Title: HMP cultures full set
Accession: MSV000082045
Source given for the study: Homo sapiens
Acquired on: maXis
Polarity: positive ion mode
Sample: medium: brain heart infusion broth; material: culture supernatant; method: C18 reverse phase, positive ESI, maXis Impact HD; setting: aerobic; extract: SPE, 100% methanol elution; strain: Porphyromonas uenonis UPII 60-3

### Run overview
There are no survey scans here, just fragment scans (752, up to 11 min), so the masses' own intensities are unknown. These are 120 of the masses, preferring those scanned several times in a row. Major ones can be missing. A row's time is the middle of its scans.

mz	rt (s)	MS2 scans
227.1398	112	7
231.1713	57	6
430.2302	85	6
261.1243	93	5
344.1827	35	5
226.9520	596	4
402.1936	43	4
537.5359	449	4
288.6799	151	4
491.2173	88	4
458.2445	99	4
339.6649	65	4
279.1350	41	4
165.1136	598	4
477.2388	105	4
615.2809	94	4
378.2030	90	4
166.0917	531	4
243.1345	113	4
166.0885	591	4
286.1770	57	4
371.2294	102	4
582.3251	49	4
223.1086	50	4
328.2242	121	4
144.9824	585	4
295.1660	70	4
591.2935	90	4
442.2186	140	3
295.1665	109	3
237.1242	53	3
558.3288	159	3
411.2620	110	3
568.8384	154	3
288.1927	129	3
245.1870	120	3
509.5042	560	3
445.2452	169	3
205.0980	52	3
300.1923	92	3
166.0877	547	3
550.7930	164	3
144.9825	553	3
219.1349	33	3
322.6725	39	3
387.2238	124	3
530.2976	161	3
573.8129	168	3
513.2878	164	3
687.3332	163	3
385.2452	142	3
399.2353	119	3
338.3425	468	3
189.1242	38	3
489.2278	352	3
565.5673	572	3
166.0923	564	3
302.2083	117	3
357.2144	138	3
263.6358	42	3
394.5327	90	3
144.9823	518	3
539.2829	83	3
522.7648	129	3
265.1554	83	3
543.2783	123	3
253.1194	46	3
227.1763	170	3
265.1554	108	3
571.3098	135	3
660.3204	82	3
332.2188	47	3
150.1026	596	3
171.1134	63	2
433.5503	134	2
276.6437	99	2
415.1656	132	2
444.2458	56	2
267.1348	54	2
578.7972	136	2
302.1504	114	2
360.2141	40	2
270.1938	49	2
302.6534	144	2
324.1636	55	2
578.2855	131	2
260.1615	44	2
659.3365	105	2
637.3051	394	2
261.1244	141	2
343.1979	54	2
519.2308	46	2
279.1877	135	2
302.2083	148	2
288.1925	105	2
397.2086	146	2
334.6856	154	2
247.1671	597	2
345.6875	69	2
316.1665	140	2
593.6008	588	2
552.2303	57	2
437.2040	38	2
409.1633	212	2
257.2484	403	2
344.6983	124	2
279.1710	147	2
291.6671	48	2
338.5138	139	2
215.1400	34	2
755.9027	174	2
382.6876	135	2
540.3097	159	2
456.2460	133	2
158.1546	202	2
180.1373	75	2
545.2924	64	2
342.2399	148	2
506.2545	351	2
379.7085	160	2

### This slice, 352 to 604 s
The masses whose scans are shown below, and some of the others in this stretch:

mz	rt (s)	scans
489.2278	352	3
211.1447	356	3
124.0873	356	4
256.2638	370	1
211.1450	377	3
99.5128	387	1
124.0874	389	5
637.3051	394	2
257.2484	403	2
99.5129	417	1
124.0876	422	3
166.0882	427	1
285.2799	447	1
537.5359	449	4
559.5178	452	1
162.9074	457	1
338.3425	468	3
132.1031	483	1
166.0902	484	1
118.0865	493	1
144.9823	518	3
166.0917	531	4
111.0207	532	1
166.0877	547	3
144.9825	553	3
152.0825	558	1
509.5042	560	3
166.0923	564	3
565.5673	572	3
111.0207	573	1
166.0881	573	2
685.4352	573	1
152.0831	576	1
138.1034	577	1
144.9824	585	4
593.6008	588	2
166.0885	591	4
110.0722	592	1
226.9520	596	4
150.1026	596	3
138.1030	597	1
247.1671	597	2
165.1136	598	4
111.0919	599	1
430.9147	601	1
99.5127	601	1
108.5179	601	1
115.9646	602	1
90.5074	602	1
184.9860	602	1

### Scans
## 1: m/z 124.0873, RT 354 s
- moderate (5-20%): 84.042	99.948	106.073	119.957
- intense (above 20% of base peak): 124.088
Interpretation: Best ion formula, uncertain: C6H10N3+.

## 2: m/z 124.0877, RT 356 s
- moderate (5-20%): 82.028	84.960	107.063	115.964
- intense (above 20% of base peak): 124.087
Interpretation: Best ion formula, uncertain: C6H10N3+. A better scan would help confirm this.

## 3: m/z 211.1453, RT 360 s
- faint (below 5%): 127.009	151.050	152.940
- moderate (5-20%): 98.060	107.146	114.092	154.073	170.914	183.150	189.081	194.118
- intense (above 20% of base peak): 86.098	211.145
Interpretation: Neutral losses: NH3 to 194.118, CO to 183.150. Small ions: 114.092 C6H12NO+. No confident formula. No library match.

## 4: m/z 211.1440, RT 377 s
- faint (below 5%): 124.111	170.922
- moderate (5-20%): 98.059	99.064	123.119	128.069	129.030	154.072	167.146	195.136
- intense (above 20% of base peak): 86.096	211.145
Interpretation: Likely formula C11H18N2O2 ([M+H]+, ion C11H19N2O2+).

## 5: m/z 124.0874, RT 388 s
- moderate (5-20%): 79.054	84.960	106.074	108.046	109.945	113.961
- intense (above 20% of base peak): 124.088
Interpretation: Best ion formula, uncertain: C6H10N3+. A better scan would help confirm this.

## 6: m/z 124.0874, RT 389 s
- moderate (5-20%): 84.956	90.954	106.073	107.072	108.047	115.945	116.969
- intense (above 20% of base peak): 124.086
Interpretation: Best ion formula, uncertain: C6H10N3+. A better scan would help confirm this.

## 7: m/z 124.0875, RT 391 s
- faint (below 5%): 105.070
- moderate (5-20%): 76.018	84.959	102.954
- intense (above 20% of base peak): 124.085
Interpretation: Best ion formula, uncertain: C6H10N3+. A better scan would help confirm this.

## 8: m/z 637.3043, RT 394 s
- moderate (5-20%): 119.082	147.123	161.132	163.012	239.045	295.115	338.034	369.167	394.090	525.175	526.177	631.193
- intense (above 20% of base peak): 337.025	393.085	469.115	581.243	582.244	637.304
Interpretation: Best ion formula, uncertain: C33H51O8P2+.
Annotated peaks: 161.132 = C12H17+ | 393.085 = C15H23O8P2+ | 469.115 = C21H27O8P2+ | 525.175 = C25H35O8P2+ | 581.243 = C29H43O8P2+ | 637.304 = precursor
Chance of each structure for C33H50O8P2 [M+H]+: CC(C)(C)c1ccc(OP2(=O)OCC3(CO2)COP(=O)(Oc2ccc(C(C)(C)C)cc2C(C)(C)C)OC3)c(C(C)(C)C)c1 (47%) | none of these (53%)

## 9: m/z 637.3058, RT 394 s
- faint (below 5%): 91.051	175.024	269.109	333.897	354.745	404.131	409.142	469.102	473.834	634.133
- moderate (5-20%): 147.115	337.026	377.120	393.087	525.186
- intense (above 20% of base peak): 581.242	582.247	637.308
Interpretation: Neutral losses: C4H8 to 581.242. No confident formula. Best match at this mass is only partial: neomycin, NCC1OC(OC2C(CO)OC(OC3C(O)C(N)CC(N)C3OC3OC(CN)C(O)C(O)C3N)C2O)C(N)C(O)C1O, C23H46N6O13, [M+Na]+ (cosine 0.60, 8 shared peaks).

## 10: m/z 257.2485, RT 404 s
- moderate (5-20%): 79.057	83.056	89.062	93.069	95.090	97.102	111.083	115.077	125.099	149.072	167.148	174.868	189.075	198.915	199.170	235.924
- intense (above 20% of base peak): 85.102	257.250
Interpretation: Small ions: 97.102 C7H13+, 85.102 C6H13+. No confident formula. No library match.

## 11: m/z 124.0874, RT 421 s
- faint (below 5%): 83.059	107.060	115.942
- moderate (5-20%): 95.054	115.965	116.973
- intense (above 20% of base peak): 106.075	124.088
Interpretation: Best ion formula, uncertain: C6H10N3+.

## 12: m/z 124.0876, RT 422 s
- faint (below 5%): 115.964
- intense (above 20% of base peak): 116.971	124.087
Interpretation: Reads as inorganic or metal-containing ion.

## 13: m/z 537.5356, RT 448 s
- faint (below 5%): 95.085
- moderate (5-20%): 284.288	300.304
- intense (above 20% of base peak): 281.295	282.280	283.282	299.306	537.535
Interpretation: Tentatively N-[2-(hexadecanoylamino)ethyl]hexadecanamide, CCCCCCCCCCCCCCCC(=O)NCCNC(=O)CCCCCCCCCCCCCCC or a related isomer (C34H68N2O2, [M+H]+). A better scan would help confirm this.
Annotated peaks: 95.085 = C7H11+ | 281.295 = C18H37N2+ | 282.280 = C18H36NO+ | 299.306 = C18H39N2O+ | 537.535 = precursor

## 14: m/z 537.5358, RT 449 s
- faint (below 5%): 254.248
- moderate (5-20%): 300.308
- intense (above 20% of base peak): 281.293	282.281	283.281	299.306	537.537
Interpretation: The ion is C34H69N2O2+. A better scan would help confirm this.

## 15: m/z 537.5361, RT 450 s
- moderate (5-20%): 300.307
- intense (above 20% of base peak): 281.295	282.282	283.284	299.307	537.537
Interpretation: The ion is C34H69N2O2+. A better scan would help confirm this.

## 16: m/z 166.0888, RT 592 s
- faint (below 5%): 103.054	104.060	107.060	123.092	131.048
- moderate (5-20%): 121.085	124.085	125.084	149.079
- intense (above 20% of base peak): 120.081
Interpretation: Best ion formula, uncertain: C6H16NO2S+. A better scan would help confirm this.

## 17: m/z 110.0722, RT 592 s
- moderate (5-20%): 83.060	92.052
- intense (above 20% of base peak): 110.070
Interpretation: Likely formula C5H7N3 ([M+H]+, ion C5H8N3+).
Annotated peaks: 83.060 = C4H7N2+ | 110.070 = precursor

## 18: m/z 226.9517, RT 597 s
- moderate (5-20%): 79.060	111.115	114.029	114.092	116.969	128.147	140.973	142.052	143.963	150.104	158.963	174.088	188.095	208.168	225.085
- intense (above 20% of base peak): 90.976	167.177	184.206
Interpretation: Reads as salt cluster ion. A better scan would help confirm this.

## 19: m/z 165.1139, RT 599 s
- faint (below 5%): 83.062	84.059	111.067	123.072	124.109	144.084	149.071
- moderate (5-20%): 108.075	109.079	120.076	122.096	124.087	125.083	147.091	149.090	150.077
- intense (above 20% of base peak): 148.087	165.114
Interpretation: Best ion formula, uncertain: C8H13N4+.

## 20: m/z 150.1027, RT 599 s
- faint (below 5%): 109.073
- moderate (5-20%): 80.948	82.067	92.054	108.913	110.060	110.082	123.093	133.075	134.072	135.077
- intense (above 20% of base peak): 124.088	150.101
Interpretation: Neutral losses: NH3 to 133.075, HCN to 123.093. Small ions: 133.075 C8H9N2+, 123.093 C7H11N2+. No confident formula. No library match.

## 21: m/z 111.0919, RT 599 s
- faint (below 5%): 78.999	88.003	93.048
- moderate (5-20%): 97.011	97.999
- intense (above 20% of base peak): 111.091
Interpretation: Best ion formula, uncertain: C6H11N2+.

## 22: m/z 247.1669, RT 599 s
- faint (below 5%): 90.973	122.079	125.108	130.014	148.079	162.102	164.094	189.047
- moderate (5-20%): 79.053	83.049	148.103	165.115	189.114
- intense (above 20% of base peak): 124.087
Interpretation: Best ion formula, uncertain: C12H19N6+. A better scan would help confirm this.
Annotated peaks: 79.053 = C6H7+ | 124.087 = C6H10N3+ | 162.102 = C9H12N3+ | 189.114 = C10H13N4+

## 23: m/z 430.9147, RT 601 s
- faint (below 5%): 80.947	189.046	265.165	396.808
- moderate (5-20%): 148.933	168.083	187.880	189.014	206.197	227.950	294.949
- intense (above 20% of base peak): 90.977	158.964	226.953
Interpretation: Reads as salt cluster ion.

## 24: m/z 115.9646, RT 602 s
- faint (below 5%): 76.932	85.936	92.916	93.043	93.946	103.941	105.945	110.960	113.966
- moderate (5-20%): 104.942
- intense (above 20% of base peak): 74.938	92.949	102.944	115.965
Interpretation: Reads as inorganic or metal-containing ion.

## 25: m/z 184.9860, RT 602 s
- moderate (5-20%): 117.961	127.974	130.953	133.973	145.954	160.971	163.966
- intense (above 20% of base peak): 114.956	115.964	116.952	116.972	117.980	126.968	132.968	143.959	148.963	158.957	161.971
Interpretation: Reads as inorganic or metal-containing ion.

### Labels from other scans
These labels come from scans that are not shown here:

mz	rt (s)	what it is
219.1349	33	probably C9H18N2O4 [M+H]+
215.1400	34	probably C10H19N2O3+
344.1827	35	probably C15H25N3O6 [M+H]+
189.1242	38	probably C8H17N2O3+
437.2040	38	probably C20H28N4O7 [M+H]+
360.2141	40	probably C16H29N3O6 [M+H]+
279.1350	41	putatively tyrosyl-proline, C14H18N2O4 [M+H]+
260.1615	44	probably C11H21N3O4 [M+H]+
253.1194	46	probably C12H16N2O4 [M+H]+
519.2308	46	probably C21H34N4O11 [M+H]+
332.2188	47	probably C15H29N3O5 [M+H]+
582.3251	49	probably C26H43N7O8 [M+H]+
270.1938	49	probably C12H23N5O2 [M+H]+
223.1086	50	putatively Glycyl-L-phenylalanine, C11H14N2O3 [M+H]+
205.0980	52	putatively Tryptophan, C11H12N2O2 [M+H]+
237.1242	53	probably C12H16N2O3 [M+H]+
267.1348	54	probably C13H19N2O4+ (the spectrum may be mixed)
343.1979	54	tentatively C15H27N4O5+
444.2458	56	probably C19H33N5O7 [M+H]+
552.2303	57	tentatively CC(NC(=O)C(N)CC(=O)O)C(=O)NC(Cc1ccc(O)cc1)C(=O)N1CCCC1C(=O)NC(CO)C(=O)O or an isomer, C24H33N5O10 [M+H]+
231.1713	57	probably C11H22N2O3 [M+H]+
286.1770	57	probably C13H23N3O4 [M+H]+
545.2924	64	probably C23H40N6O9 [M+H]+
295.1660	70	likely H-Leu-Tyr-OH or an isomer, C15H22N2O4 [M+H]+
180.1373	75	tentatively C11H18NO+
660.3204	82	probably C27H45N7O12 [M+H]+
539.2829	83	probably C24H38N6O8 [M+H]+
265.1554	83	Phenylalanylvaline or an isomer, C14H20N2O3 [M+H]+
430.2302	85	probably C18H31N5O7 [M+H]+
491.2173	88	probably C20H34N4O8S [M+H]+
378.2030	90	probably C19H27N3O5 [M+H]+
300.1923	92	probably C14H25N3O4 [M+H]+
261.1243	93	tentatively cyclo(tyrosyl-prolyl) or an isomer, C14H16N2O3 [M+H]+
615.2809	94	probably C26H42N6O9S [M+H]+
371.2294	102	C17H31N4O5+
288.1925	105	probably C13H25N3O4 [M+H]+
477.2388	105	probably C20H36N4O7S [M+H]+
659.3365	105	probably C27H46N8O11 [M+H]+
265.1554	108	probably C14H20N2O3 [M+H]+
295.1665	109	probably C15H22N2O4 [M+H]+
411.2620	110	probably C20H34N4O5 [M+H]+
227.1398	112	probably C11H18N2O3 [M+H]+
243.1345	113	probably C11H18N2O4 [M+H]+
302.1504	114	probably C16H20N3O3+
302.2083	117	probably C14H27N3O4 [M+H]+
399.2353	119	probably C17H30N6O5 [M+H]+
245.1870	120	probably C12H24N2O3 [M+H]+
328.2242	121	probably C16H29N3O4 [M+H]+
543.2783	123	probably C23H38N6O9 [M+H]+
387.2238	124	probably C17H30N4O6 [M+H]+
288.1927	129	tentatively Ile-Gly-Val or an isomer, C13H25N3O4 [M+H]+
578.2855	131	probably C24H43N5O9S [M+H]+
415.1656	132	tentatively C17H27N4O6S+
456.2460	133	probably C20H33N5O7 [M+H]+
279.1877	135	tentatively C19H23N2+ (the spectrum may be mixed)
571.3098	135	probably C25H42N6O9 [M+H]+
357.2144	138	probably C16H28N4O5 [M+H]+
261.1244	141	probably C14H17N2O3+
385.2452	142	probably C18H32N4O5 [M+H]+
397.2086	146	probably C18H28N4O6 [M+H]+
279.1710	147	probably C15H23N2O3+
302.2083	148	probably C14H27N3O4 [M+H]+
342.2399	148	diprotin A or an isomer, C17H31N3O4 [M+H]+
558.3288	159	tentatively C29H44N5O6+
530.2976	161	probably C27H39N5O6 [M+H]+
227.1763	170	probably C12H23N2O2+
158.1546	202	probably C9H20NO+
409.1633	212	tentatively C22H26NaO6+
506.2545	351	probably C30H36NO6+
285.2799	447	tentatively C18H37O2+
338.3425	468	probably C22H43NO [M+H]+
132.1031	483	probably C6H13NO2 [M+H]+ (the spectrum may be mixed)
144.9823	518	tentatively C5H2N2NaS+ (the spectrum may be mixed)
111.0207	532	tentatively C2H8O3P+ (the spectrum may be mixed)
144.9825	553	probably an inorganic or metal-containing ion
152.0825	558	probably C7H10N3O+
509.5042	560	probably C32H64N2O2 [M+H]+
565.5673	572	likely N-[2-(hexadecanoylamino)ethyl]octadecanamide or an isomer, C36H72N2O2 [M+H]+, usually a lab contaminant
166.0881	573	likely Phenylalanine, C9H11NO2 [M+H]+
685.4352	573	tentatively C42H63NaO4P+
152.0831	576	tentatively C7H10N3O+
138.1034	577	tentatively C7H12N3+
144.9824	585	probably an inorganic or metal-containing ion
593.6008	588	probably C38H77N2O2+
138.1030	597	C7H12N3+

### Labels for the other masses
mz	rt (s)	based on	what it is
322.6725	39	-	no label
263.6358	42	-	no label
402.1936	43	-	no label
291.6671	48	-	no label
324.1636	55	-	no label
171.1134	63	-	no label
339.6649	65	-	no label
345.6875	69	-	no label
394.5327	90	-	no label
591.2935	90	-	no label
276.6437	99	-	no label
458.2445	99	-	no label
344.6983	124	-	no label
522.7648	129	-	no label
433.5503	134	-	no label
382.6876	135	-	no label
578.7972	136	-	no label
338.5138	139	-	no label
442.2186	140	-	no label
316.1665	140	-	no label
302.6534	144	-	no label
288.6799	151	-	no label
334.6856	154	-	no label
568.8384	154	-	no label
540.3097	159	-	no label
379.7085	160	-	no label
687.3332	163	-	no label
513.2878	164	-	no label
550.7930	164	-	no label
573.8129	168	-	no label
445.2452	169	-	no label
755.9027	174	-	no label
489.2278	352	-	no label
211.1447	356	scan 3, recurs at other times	no label (perhaps background, or a peak's tail)
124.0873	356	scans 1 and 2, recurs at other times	tentatively C6H10N3+ (perhaps background, or a peak's tail)
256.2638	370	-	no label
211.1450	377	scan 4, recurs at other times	probably C11H18N2O2 [M+H]+ (perhaps background, or a peak's tail)
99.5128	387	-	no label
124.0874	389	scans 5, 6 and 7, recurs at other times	tentatively C6H10N3+ (perhaps background, or a peak's tail)
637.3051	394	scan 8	tentatively C33H51O8P2+
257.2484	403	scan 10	no label
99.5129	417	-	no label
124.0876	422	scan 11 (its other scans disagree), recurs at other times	tentatively C6H10N3+ (perhaps background, or a peak's tail)
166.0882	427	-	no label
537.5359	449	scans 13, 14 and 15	tentatively N-[2-(hexadecanoylamino)ethyl]hexadecanamide or an isomer, C34H68N2O2 [M+H]+, usually a lab contaminant
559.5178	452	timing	probably [M+Na]+ of the molecule that gives 537.5359 (tentatively N-[2-(hexadecanoylamino)ethyl]hexadecanamide or an isomer), usually a lab contaminant
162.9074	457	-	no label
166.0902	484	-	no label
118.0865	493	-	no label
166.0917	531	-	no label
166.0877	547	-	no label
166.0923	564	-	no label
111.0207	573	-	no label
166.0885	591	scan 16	tentatively C6H16NO2S+
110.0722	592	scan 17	probably C5H7N3 [M+H]+
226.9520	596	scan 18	probably a salt cluster ion
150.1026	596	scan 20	no label
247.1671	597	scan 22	tentatively C12H19N6+
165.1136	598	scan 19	tentatively C8H13N4+
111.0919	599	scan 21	tentatively C6H11N2+
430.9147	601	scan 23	probably a salt cluster ion
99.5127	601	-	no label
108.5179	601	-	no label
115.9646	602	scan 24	probably an inorganic or metal-containing ion
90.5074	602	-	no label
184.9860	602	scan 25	probably an inorganic or metal-containing ion

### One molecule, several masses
- At 449 s, 2 masses probably come from one molecule, tentatively N-[2-(hexadecanoylamino)ethyl]hexadecanamide or an isomer (C34H68N2O2), usually a lab contaminant: 537.5359 [M+H]+ and 559.5178 [M+Na]+.